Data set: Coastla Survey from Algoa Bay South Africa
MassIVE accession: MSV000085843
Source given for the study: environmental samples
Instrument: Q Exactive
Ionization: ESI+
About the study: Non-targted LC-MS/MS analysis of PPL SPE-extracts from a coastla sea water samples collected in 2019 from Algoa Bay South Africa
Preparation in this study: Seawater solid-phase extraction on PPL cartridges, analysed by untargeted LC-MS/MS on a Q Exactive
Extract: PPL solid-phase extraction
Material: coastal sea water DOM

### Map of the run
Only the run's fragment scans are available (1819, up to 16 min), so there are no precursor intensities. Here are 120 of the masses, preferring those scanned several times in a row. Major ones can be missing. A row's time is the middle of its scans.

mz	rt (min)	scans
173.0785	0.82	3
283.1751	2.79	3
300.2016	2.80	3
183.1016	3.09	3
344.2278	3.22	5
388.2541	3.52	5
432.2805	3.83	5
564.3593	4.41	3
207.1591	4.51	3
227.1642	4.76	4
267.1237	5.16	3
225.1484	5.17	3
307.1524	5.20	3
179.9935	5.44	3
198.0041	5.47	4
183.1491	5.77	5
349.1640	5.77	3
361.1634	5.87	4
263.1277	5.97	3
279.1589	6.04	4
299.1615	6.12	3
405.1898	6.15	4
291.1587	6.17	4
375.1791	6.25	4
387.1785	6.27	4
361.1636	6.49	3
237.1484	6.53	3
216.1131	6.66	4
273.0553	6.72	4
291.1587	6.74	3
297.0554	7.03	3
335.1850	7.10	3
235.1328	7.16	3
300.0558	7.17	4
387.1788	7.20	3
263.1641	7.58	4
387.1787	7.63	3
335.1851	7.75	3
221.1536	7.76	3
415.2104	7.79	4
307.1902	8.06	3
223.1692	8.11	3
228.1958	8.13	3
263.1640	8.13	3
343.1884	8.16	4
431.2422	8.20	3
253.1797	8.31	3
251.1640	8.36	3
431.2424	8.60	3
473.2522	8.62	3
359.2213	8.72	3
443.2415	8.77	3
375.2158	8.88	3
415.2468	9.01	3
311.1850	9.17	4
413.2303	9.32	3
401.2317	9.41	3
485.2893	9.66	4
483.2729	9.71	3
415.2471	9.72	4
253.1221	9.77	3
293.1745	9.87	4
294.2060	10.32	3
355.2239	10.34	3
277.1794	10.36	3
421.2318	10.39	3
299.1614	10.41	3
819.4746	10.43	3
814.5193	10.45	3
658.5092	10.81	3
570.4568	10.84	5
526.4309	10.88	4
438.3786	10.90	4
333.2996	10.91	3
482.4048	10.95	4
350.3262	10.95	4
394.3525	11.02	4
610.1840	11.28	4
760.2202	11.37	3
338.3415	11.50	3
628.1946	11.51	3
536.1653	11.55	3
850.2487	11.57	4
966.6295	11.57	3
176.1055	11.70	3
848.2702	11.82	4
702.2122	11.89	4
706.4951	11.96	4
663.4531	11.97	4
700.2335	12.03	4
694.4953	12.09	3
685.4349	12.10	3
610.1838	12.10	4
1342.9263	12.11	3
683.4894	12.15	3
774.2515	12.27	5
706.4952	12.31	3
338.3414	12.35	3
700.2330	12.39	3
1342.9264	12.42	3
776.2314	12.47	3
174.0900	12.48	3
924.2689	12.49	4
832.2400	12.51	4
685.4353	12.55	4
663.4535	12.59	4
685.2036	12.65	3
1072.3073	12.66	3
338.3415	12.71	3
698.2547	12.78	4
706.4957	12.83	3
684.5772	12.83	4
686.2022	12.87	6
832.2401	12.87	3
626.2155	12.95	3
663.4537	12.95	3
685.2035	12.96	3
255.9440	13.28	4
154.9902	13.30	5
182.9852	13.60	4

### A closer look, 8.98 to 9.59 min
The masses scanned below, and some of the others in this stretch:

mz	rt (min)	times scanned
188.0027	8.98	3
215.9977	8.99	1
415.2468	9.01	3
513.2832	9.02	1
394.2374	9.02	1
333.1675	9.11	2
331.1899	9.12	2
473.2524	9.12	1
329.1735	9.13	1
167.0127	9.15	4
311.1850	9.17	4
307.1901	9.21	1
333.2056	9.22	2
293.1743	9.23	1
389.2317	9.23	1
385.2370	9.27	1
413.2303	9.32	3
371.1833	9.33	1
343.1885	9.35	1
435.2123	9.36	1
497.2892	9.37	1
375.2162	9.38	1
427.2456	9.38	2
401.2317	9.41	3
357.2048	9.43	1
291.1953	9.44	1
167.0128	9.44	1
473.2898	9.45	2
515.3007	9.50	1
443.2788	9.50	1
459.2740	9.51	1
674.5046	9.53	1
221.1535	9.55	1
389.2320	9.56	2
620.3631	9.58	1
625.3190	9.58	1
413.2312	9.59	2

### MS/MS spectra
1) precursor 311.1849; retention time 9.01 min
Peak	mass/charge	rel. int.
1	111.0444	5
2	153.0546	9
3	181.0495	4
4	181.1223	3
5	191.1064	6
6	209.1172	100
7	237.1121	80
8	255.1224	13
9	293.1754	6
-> C17H27O5+; most likely C17H26O5 as [M+H]+. No structure assigned. Estimated probability 0.83.
Peak assignments:
  m/z 111.0444 C6H7O2+
  m/z 153.0546 C8H9O3+
  m/z 181.0495 C9H9O4+
  m/z 191.1064 C12H15O2+
  m/z 209.1172 C12H17O3+
  m/z 237.1121 C13H17O4+ loss of C4H10O
  m/z 255.1224 C13H19O5+ loss of C4H8
  m/z 293.1754 C17H25O4+ loss of H2O

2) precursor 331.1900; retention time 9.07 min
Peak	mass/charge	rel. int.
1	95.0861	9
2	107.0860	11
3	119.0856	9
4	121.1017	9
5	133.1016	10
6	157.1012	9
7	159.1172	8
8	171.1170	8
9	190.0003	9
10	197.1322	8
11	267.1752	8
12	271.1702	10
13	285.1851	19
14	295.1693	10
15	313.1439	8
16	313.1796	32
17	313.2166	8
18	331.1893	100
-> The ion is C20H27O4+. Estimated probability 1.00.
Peak assignments:
  m/z 95.0861 C7H11+
  m/z 107.0860 C8H11+
  m/z 119.0856 C9H11+
  m/z 157.1012 C12H13+
  m/z 171.1170 C13H15+
  m/z 197.1322 C15H17+
  m/z 267.1752 C19H23O+ loss of CH2O2 + H2O
  m/z 271.1702 C18H23O2+ loss of C2H4O2
  m/z 285.1851 C19H25O2+ loss of CH2O2
  m/z 295.1693 C20H23O2+ loss of 2 H2O
  m/z 313.1796 C20H25O3+ loss of H2O
  m/z 331.1893 precursor

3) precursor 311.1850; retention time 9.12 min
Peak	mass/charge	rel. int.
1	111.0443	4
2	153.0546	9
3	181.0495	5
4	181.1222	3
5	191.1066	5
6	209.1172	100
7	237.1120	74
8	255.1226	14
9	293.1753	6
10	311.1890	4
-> C17H27O5+; most likely C17H26O5 as [M+H]+. No structure assigned. Estimated probability 0.83.
Peak assignments:
  m/z 111.0443 C6H7O2+
  m/z 153.0546 C8H9O3+
  m/z 181.0495 C9H9O4+
  m/z 191.1066 C12H15O2+
  m/z 209.1172 C12H17O3+
  m/z 237.1120 C13H17O4+ loss of C4H10O
  m/z 255.1226 C13H19O5+ loss of C4H8
  m/z 293.1753 C17H25O4+ loss of H2O
  m/z 311.1890 precursor

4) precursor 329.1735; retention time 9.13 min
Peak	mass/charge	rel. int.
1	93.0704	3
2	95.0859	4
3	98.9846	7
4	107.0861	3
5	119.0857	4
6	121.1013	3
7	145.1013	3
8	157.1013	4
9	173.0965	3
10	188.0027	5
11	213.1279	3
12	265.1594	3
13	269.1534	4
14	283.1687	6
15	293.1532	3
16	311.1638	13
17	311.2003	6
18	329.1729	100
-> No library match. Formula: undetermined. Precursor loses H2O to 311.1638, CH2O2 to 283.1687, C2H4O2 to 269.1534, CH2O2 + H2O to 265.1594. Low-mass fragments fit 157.1013 C12H13+, 119.0857 C9H11+, 107.0861 C8H11+, 95.0859 C7H11+, 93.0704 C7H9+.

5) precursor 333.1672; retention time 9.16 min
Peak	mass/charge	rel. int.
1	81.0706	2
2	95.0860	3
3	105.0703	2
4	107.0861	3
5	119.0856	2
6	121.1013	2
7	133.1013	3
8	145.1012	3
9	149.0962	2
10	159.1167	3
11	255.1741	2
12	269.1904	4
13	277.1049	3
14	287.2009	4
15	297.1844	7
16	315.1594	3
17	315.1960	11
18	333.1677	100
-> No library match. Formula: undetermined. Precursor loses C4H8 to 277.1049. Low-mass fragments fit 149.0962 C10H13O+, 119.0856 C9H11+, 107.0861 C8H11+, 105.0703 C8H9+, 95.0860 C7H11+, 81.0706 C6H9+.

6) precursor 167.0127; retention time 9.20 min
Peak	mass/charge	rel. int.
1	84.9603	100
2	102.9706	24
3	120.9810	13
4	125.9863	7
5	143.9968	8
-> Reads as inorganic or metal-containing ion. Estimated probability 0.80.

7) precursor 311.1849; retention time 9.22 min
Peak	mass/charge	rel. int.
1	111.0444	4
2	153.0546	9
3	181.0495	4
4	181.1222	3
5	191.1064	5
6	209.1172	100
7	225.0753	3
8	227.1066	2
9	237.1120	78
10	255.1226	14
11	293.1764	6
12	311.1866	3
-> C17H27O5+; most likely C17H26O5 as [M+H]+. No structure assigned. Estimated probability 0.83.
Peak assignments:
  m/z 111.0444 C6H7O2+
  m/z 153.0546 C8H9O3+
  m/z 191.1064 C12H15O2+
  m/z 209.1172 C12H17O3+
  m/z 237.1120 C13H17O4+ loss of C4H10O
  m/z 255.1226 C13H19O5+ loss of C4H8
  m/z 293.1764 C17H25O4+ loss of H2O
  m/z 311.1866 precursor

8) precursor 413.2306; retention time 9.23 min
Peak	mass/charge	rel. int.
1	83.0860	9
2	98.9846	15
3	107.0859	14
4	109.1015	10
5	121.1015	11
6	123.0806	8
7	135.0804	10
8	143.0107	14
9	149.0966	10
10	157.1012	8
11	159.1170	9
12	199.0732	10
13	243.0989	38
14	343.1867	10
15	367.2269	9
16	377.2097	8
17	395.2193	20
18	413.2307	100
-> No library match. Formula: undetermined. Precursor loses 2 H2O to 377.2097, CH2O2 to 367.2269. Low-mass fragments fit 157.1012 C12H13+, 149.0966 C10H13O+, 123.0806 C8H11O+, 109.1015 C8H13+, 107.0859 C8H11+, 83.0860 C6H11+.

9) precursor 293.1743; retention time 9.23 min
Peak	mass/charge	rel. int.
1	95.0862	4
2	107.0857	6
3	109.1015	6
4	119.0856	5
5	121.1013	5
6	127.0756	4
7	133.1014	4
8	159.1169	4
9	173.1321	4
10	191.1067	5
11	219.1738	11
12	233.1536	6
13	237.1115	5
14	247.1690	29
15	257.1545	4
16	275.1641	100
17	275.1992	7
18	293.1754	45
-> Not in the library, but it fragments like Terrecyclic Acid (C=C1C(=O)CC2C3CCC(C(=O)O)C12CC3(C)C) offset by +44.0262 = +C2H4O. So [M+H]+ of C17H24O4. The formula is firmer than the structure.
Peak assignments:
  m/z 95.0862 C7H11+
  m/z 107.0857 C8H11+
  m/z 119.0856 C9H11+
  m/z 191.1067 C12H15O2+
  m/z 233.1536 C15H21O2+ loss of C2H4O2
  m/z 247.1690 C16H23O2+ loss of CH2O2
  m/z 257.1545 C17H21O2+ loss of 2 H2O
  m/z 275.1641 C17H23O3+ loss of H2O
  m/z 293.1754 precursor

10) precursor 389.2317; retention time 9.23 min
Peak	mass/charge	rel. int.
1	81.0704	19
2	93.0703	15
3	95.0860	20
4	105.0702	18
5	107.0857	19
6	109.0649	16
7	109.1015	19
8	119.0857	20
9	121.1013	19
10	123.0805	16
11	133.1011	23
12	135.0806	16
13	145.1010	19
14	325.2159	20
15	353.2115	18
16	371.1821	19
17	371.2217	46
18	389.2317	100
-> The ion is C23H33O5+. Estimated probability 0.99.
Peak assignments:
  m/z 81.0704 C6H9+
  m/z 93.0703 C7H9+
  m/z 95.0860 C7H11+
  m/z 105.0702 C8H9+
  m/z 107.0857 C8H11+
  m/z 109.0649 C7H9O+
  m/z 109.1015 C8H13+
  m/z 119.0857 C9H11+
  m/z 123.0805 C8H11O+
  m/z 353.2115 C23H29O3+ loss of 2 H2O
  m/z 371.2217 C23H31O4+ loss of H2O
  m/z 389.2317 precursor

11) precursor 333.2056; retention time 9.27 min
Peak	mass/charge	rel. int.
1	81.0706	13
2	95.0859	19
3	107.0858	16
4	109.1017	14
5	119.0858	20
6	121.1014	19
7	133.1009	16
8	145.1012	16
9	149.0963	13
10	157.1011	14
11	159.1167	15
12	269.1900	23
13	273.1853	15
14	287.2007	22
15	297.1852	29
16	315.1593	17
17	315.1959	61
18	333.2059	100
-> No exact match. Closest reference: 3,8,12,16-tetramethyl-7,18-dioxatricyclo[13.3.0.06,8]octadeca-2,11,15-trien-17-one, CC1=CCCC2(C)OC2CCC(C)=CC2OC(=O)C(C)=C2CC1 ([M+H]+ 317.2111), shifted by +15.9949 (+O). Likely C20H28O4, observed as [M+H]+. The formula is firmer than the structure.
Peak assignments:
  m/z 81.0706 C6H9+
  m/z 95.0859 C7H11+
  m/z 107.0858 C8H11+
  m/z 109.1017 C8H13+
  m/z 119.0858 C9H11+
  m/z 149.0963 C10H13O+
  m/z 157.1011 C12H13+
  m/z 269.1900 C19H25O+ loss of CH2O2 + H2O
  m/z 273.1853 C18H25O2+ loss of C2H4O2
  m/z 287.2007 C19H27O2+ loss of CH2O2
  m/z 297.1852 C20H25O2+ loss of 2 H2O
  m/z 315.1959 C20H27O3+ loss of H2O
  m/z 333.2059 precursor

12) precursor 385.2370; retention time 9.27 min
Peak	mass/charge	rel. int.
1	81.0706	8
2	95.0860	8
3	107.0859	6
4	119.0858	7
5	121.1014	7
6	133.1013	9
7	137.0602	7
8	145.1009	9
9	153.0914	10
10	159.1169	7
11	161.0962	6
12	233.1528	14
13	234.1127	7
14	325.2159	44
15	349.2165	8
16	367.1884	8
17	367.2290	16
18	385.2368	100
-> The ion is C24H33O4+. Estimated probability 1.00.
Chance of each structure for C24H34O5 [M+H-H2O]+:
  Dehydrocholic acid, CC(CCC(=O)O)C1CCC2C3C(=O)CC4CC(=O)CCC4(C)C3CC(=O)C12C: 0.16
  Lucidone A, CC(=O)C1CC(=O)C2(C)C3=C(C(=O)CC12C)C1(C)CCC(O)C(C)(C)C1CC3O: 0.06
  CC(CCC(=O)O)C1CCC2C3CC(=O)C4CC(=O)CCC4(C)C3CC(=O)C12C: 0.04
  none of these: 0.74
Peak assignments:
  m/z 81.0706 C6H9+
  m/z 95.0860 C7H11+
  m/z 107.0859 C8H11+
  m/z 119.0858 C9H11+
  m/z 137.0602 C8H9O2+
  m/z 153.0914 C9H13O2+
  m/z 161.0962 C11H13O+
  m/z 325.2159 C22H29O2+ loss of C2H4O2
  m/z 349.2165 C24H29O2+ loss of 2 H2O
  m/z 385.2368 precursor

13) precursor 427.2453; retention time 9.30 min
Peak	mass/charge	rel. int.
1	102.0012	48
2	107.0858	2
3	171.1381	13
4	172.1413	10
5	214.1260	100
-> Tentative composition C24H36NaO5+. This spectrum alone may not be enough to confirm it. Some main peaks are unassigned, so the spectrum may be mixed.

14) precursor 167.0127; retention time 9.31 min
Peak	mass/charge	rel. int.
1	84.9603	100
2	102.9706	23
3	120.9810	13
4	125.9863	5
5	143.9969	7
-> Reads as inorganic or metal-containing ion. Estimated probability 0.80.

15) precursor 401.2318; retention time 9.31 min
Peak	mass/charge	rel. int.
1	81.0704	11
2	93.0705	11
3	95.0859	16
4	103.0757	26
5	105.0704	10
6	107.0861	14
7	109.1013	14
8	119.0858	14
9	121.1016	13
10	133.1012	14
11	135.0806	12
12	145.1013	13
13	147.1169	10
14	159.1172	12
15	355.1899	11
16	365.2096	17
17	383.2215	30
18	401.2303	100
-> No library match. Formula: undetermined. Precursor loses H2O to 383.2215, C2H6O to 355.1899. Low-mass fragments fit 147.1169 C11H15+, 119.0858 C9H11+, 109.1013 C8H13+, 107.0861 C8H11+, 105.0704 C8H9+, 103.0757 C5H11O2+, 95.0859 C7H11+, 93.0705 C7H9+, 81.0704 C6H9+.

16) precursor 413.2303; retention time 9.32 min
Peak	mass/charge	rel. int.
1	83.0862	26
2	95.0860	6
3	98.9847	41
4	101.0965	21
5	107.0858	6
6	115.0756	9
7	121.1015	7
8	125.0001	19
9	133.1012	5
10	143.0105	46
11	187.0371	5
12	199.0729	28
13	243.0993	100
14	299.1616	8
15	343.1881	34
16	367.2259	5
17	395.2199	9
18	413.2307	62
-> C18H38O8P+; most likely C18H37O8P as [M+H]+. No structure assigned. Estimated probability 0.92.
Peak assignments:
  m/z 83.0862 C6H11+
  m/z 95.0860 C7H11+
  m/z 98.9847 H4O4P+
  m/z 101.0965 C6H13O+
  m/z 107.0858 C8H11+
  m/z 115.0756 C6H11O2+
  m/z 125.0001 C2H6O4P+
  m/z 143.0105 C2H8O5P+
  m/z 187.0371 C4H12O6P+
  m/z 199.0729 C6H16O5P+
  m/z 243.0993 C8H20O6P+
  m/z 299.1616 C12H28O6P+
  m/z 343.1881 C14H32O7P+ loss of C4H6O
  m/z 367.2259 C17H36O6P+ loss of CH2O2
  m/z 395.2199 C18H36O7P+ loss of H2O
  m/z 413.2307 precursor

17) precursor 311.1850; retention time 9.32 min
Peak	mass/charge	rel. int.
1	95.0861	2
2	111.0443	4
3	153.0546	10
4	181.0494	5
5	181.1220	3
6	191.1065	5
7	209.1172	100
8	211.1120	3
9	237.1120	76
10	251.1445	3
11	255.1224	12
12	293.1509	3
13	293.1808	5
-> C17H27O5+; most likely C17H26O5 as [M+H]+. No structure assigned. Estimated probability 0.82.
Peak assignments:
  m/z 153.0546 C8H9O3+
  m/z 181.0494 C9H9O4+
  m/z 191.1065 C12H15O2+
  m/z 209.1172 C12H17O3+
  m/z 237.1120 C13H17O4+ loss of C4H10O
  m/z 255.1224 C13H19O5+ loss of C4H8

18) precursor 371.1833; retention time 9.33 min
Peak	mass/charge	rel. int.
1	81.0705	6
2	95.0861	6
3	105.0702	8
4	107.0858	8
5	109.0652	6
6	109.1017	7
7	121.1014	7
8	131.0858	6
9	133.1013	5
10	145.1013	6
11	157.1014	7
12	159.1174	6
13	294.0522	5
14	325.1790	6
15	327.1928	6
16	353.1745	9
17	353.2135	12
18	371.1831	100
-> Tentative composition C20H28NaO5+. Estimated probability 0.60.
Peak assignments:
  m/z 81.0705 C6H9+
  m/z 95.0861 C7H11+
  m/z 105.0702 C8H9+
  m/z 107.0858 C8H11+
  m/z 109.0652 C7H9O+
  m/z 109.1017 C8H13+
  m/z 131.0858 C10H11+
  m/z 157.1014 C12H13+
  m/z 325.1790 C19H26NaO3+ loss of CH2O2
  m/z 327.1928 C19H28NaO3+ loss of CO2
  m/z 371.1831 precursor

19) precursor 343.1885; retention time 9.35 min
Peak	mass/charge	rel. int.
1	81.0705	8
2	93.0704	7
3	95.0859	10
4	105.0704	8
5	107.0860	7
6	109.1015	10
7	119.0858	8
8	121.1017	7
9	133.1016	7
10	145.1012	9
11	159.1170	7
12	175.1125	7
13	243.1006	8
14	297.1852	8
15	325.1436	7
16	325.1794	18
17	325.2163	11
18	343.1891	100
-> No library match. Formula: undetermined. Precursor loses H2O to 325.1794. Low-mass fragments fit 119.0858 C9H11+, 109.1015 C8H13+, 107.0860 C8H11+, 105.0704 C8H9+, 95.0859 C7H11+, 93.0704 C7H9+, 81.0705 C6H9+.

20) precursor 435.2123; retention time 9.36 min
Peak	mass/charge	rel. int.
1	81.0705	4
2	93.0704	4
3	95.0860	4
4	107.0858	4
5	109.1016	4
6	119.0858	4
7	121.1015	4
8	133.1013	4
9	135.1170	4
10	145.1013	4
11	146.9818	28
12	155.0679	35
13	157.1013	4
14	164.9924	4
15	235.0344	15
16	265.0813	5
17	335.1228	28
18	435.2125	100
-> Appears at about the same time as scan 16, and together they fit one molecule, C18H37O8P, as [M+H]+ there and [M+Na]+ here. [M+Na]+ of C18H37O8P; a weak lead is bis(2-butoxyethyl) 2-(4-oxobutoxy)ethyl phosphate, CCCCOCCOP(=O)(OCCOCCCC)OCCOCCCC=O or something close to it. Estimated probability 0.51.
Chance of each structure for C18H37O8P [M+Na]+:
  bis(2-butoxyethyl) 2-(4-oxobutoxy)ethyl phosphate, CCCCOCCOP(=O)(OCCOCCCC)OCCOCCCC=O: 0.43
  none of these: 0.57
Peak assignments:
  m/z 81.0705 C6H9+
  m/z 93.0704 C7H9+
  m/z 95.0860 C7H11+
  m/z 107.0858 C8H11+
  m/z 109.1016 C8H13+
  m/z 119.0858 C9H11+
  m/z 135.1170 C10H15+
  m/z 146.9818 C2H5NaO4P+
  m/z 155.0679 C6H12NaO3+
  m/z 157.1013 C12H13+
  m/z 164.9924 C2H7NaO5P+
  m/z 235.0344 C6H13NaO6P+
  m/z 265.0813 C8H19NaO6P+
  m/z 335.1228 C12H25NaO7P+
  m/z 435.2125 precursor

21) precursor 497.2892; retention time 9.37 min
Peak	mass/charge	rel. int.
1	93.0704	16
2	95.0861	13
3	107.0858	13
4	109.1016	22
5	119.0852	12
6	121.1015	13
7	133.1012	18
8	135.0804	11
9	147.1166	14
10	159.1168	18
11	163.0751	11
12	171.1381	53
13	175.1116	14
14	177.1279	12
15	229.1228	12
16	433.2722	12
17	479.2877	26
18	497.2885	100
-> The ion is C30H41O6+. Estimated probability 1.00.
Peak assignments:
  m/z 93.0704 C7H9+
  m/z 95.0861 C7H11+
  m/z 107.0858 C8H11+
  m/z 109.1016 C8H13+
  m/z 119.0852 C9H11+
  m/z 147.1166 C11H15+
  m/z 163.0751 C10H11O2+
  m/z 171.1381 C10H19O2+
  m/z 175.1116 C12H15O+
  m/z 177.1279 C12H17O+
  m/z 229.1228 C15H17O2+
  m/z 497.2885 precursor

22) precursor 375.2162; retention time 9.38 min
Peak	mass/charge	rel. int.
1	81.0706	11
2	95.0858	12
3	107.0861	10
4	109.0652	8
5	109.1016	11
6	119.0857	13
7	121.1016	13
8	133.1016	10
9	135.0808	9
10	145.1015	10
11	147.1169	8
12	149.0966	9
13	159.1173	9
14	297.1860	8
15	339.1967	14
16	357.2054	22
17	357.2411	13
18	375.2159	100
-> The ion is C22H31O5+. Estimated probability 0.99.
Peak assignments:
  m/z 81.0706 C6H9+
  m/z 95.0858 C7H11+
  m/z 107.0861 C8H11+
  m/z 109.0652 C7H9O+
  m/z 109.1016 C8H13+
  m/z 119.0857 C9H11+
  m/z 147.1169 C11H15+
  m/z 149.0966 C10H13O+
  m/z 297.1860 C20H25O2+ loss of C2H6O3
  m/z 339.1967 C22H27O3+ loss of 2 H2O
  m/z 375.2159 precursor

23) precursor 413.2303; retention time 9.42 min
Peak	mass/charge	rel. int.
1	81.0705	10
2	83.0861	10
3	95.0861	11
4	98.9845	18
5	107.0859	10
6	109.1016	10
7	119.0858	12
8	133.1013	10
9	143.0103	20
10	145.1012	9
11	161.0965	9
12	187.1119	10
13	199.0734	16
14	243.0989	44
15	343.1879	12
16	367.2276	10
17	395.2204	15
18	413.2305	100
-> Appears at about the same time as scan 20, and the two masses fit one molecule, C18H37O8P, as [M+Na]+ there and [M+H]+ here. Going by this scan only: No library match. Formula: undetermined. Precursor loses H2O to 395.2204. Low-mass fragments fit 119.0858 C9H11+, 109.1016 C8H13+, 107.0859 C8H11+, 95.0861 C7H11+, 83.0861 C6H11+, 81.0705 C6H9+.

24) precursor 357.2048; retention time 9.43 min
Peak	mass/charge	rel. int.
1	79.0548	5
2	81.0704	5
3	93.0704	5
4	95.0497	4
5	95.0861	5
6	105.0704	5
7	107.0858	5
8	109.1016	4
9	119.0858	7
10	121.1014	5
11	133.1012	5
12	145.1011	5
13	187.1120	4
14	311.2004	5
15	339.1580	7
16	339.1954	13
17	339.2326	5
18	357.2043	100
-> Tentative composition C20H30NaO4+. This ion alone may not settle the call. Estimated probability 0.85.
Peak assignments:
  m/z 79.0548 C6H7+
  m/z 81.0704 C6H9+
  m/z 93.0704 C7H9+
  m/z 95.0497 C6H7O+
  m/z 95.0861 C7H11+
  m/z 105.0704 C8H9+
  m/z 107.0858 C8H11+
  m/z 109.1016 C8H13+
  m/z 119.0858 C9H11+
  m/z 187.1120 C13H15O+
  m/z 357.2043 precursor

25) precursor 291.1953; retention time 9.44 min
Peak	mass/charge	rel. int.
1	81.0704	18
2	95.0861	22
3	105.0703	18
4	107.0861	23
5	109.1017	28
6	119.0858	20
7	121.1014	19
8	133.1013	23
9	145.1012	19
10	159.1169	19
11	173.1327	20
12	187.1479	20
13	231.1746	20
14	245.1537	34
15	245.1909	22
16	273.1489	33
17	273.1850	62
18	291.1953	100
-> The ion is C18H27O3+. Estimated probability 1.00.
Peak assignments:
  m/z 81.0704 C6H9+
  m/z 95.0861 C7H11+
  m/z 105.0703 C8H9+
  m/z 107.0861 C8H11+
  m/z 109.1017 C8H13+
  m/z 119.0858 C9H11+
  m/z 173.1327 C13H17+
  m/z 187.1479 C14H19+
  m/z 231.1746 C16H23O+ loss of C2H4O2
  m/z 245.1537 C16H21O2+ loss of C2H6O
  m/z 245.1909 C17H25O+ loss of CH2O2
  m/z 273.1850 C18H25O2+ loss of H2O
  m/z 291.1953 precursor

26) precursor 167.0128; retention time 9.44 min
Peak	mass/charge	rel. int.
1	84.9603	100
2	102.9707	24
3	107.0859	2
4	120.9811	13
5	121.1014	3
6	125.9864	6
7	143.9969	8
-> Reads as inorganic or metal-containing ion. Estimated probability 0.80.

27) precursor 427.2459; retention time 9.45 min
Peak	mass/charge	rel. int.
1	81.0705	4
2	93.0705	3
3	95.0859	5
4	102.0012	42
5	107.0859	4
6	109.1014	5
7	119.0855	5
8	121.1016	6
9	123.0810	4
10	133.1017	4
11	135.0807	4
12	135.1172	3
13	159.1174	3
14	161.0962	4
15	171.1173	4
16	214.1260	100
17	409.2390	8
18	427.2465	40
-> The ion at 214.1260 would be the monomer if this is a proton-bound dimer. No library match. Formula: undetermined. Low-mass fragments fit 95.0859 C7H11+.

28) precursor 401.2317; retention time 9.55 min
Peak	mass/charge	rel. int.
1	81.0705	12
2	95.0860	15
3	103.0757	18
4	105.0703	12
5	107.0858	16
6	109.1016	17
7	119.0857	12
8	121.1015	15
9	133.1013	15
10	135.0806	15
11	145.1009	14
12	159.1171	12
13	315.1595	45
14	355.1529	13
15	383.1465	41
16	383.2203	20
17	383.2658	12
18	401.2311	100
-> The ion is C24H33O5+. Estimated probability 0.99.
Peak assignments:
  m/z 81.0705 C6H9+
  m/z 95.0860 C7H11+
  m/z 103.0757 C5H11O2+
  m/z 105.0703 C8H9+
  m/z 107.0858 C8H11+
  m/z 109.1016 C8H13+
  m/z 119.0857 C9H11+
  m/z 315.1595 C19H23O4+ loss of C5H10O
  m/z 401.2311 precursor

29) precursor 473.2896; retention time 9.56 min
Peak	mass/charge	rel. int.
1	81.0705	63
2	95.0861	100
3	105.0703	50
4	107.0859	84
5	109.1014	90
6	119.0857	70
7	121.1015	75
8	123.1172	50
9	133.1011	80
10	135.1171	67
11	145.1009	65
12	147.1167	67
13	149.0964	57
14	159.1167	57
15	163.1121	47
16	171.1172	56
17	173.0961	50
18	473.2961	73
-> Tentative composition C28H41O6+. This spectrum alone may not be enough to confirm it. Estimated probability 0.56.
Peak assignments:
  m/z 81.0705 C6H9+
  m/z 95.0861 C7H11+
  m/z 105.0703 C8H9+
  m/z 107.0859 C8H11+
  m/z 109.1014 C8H13+
  m/z 119.0857 C9H11+
  m/z 123.1172 C9H15+
  m/z 135.1171 C10H15+
  m/z 147.1167 C11H15+
  m/z 149.0964 C10H13O+
  m/z 163.1121 C11H15O+
  m/z 171.1172 C13H15+
  m/z 173.0961 C12H13O+
  m/z 473.2961 precursor

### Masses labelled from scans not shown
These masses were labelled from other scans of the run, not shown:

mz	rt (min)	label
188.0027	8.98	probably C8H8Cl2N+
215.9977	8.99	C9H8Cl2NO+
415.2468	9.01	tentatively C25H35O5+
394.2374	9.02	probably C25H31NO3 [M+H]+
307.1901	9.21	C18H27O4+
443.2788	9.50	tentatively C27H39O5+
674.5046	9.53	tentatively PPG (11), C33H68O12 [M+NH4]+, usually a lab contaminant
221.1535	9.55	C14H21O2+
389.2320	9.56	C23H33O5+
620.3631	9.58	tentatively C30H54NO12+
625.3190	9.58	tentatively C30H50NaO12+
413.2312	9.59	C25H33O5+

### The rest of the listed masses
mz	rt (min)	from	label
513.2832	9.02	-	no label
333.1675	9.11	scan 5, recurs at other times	no label (perhaps background, or a peak's tail)
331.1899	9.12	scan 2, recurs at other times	C20H27O4+ (perhaps background, or a peak's tail)
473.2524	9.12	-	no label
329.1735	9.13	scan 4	no label
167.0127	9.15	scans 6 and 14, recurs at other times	probably an inorganic or metal-containing ion (perhaps background, or a peak's tail)
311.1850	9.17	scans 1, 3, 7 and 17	probably C17H26O5 [M+H]+
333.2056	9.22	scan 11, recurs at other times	probably C20H28O4 [M+H]+ (perhaps background, or a peak's tail)
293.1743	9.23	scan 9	probably C17H24O4 [M+H]+
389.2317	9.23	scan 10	C23H33O5+
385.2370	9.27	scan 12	C24H33O4+
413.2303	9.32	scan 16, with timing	probably [M+H]+ of the molecule that gives 435.2123 (C18H37O8P), usually a lab contaminant
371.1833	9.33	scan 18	tentatively C20H28NaO5+
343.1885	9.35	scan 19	no label
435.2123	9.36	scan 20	tentatively bis(2-butoxyethyl) 2-(4-oxobutoxy)ethyl phosphate or an isomer, C18H37O8P [M+Na]+, usually a lab contaminant
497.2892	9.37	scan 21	C30H41O6+
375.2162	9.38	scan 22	C22H31O5+
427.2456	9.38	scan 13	tentatively C24H36NaO5+ (the spectrum may be mixed)
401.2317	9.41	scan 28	C24H33O5+
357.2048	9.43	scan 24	tentatively C20H30NaO4+
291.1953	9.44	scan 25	C18H27O3+
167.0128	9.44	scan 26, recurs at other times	probably an inorganic or metal-containing ion (perhaps background, or a peak's tail)
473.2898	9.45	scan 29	tentatively C28H41O6+
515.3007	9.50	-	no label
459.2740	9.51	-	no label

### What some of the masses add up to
- At 9.36 min, 2 masses probably come from one molecule, tentatively bis(2-butoxyethyl) 2-(4-oxobutoxy)ethyl phosphate or an isomer (C18H37O8P), usually a lab contaminant: 435.2123 [M+Na]+ and 413.2303 [M+H]+.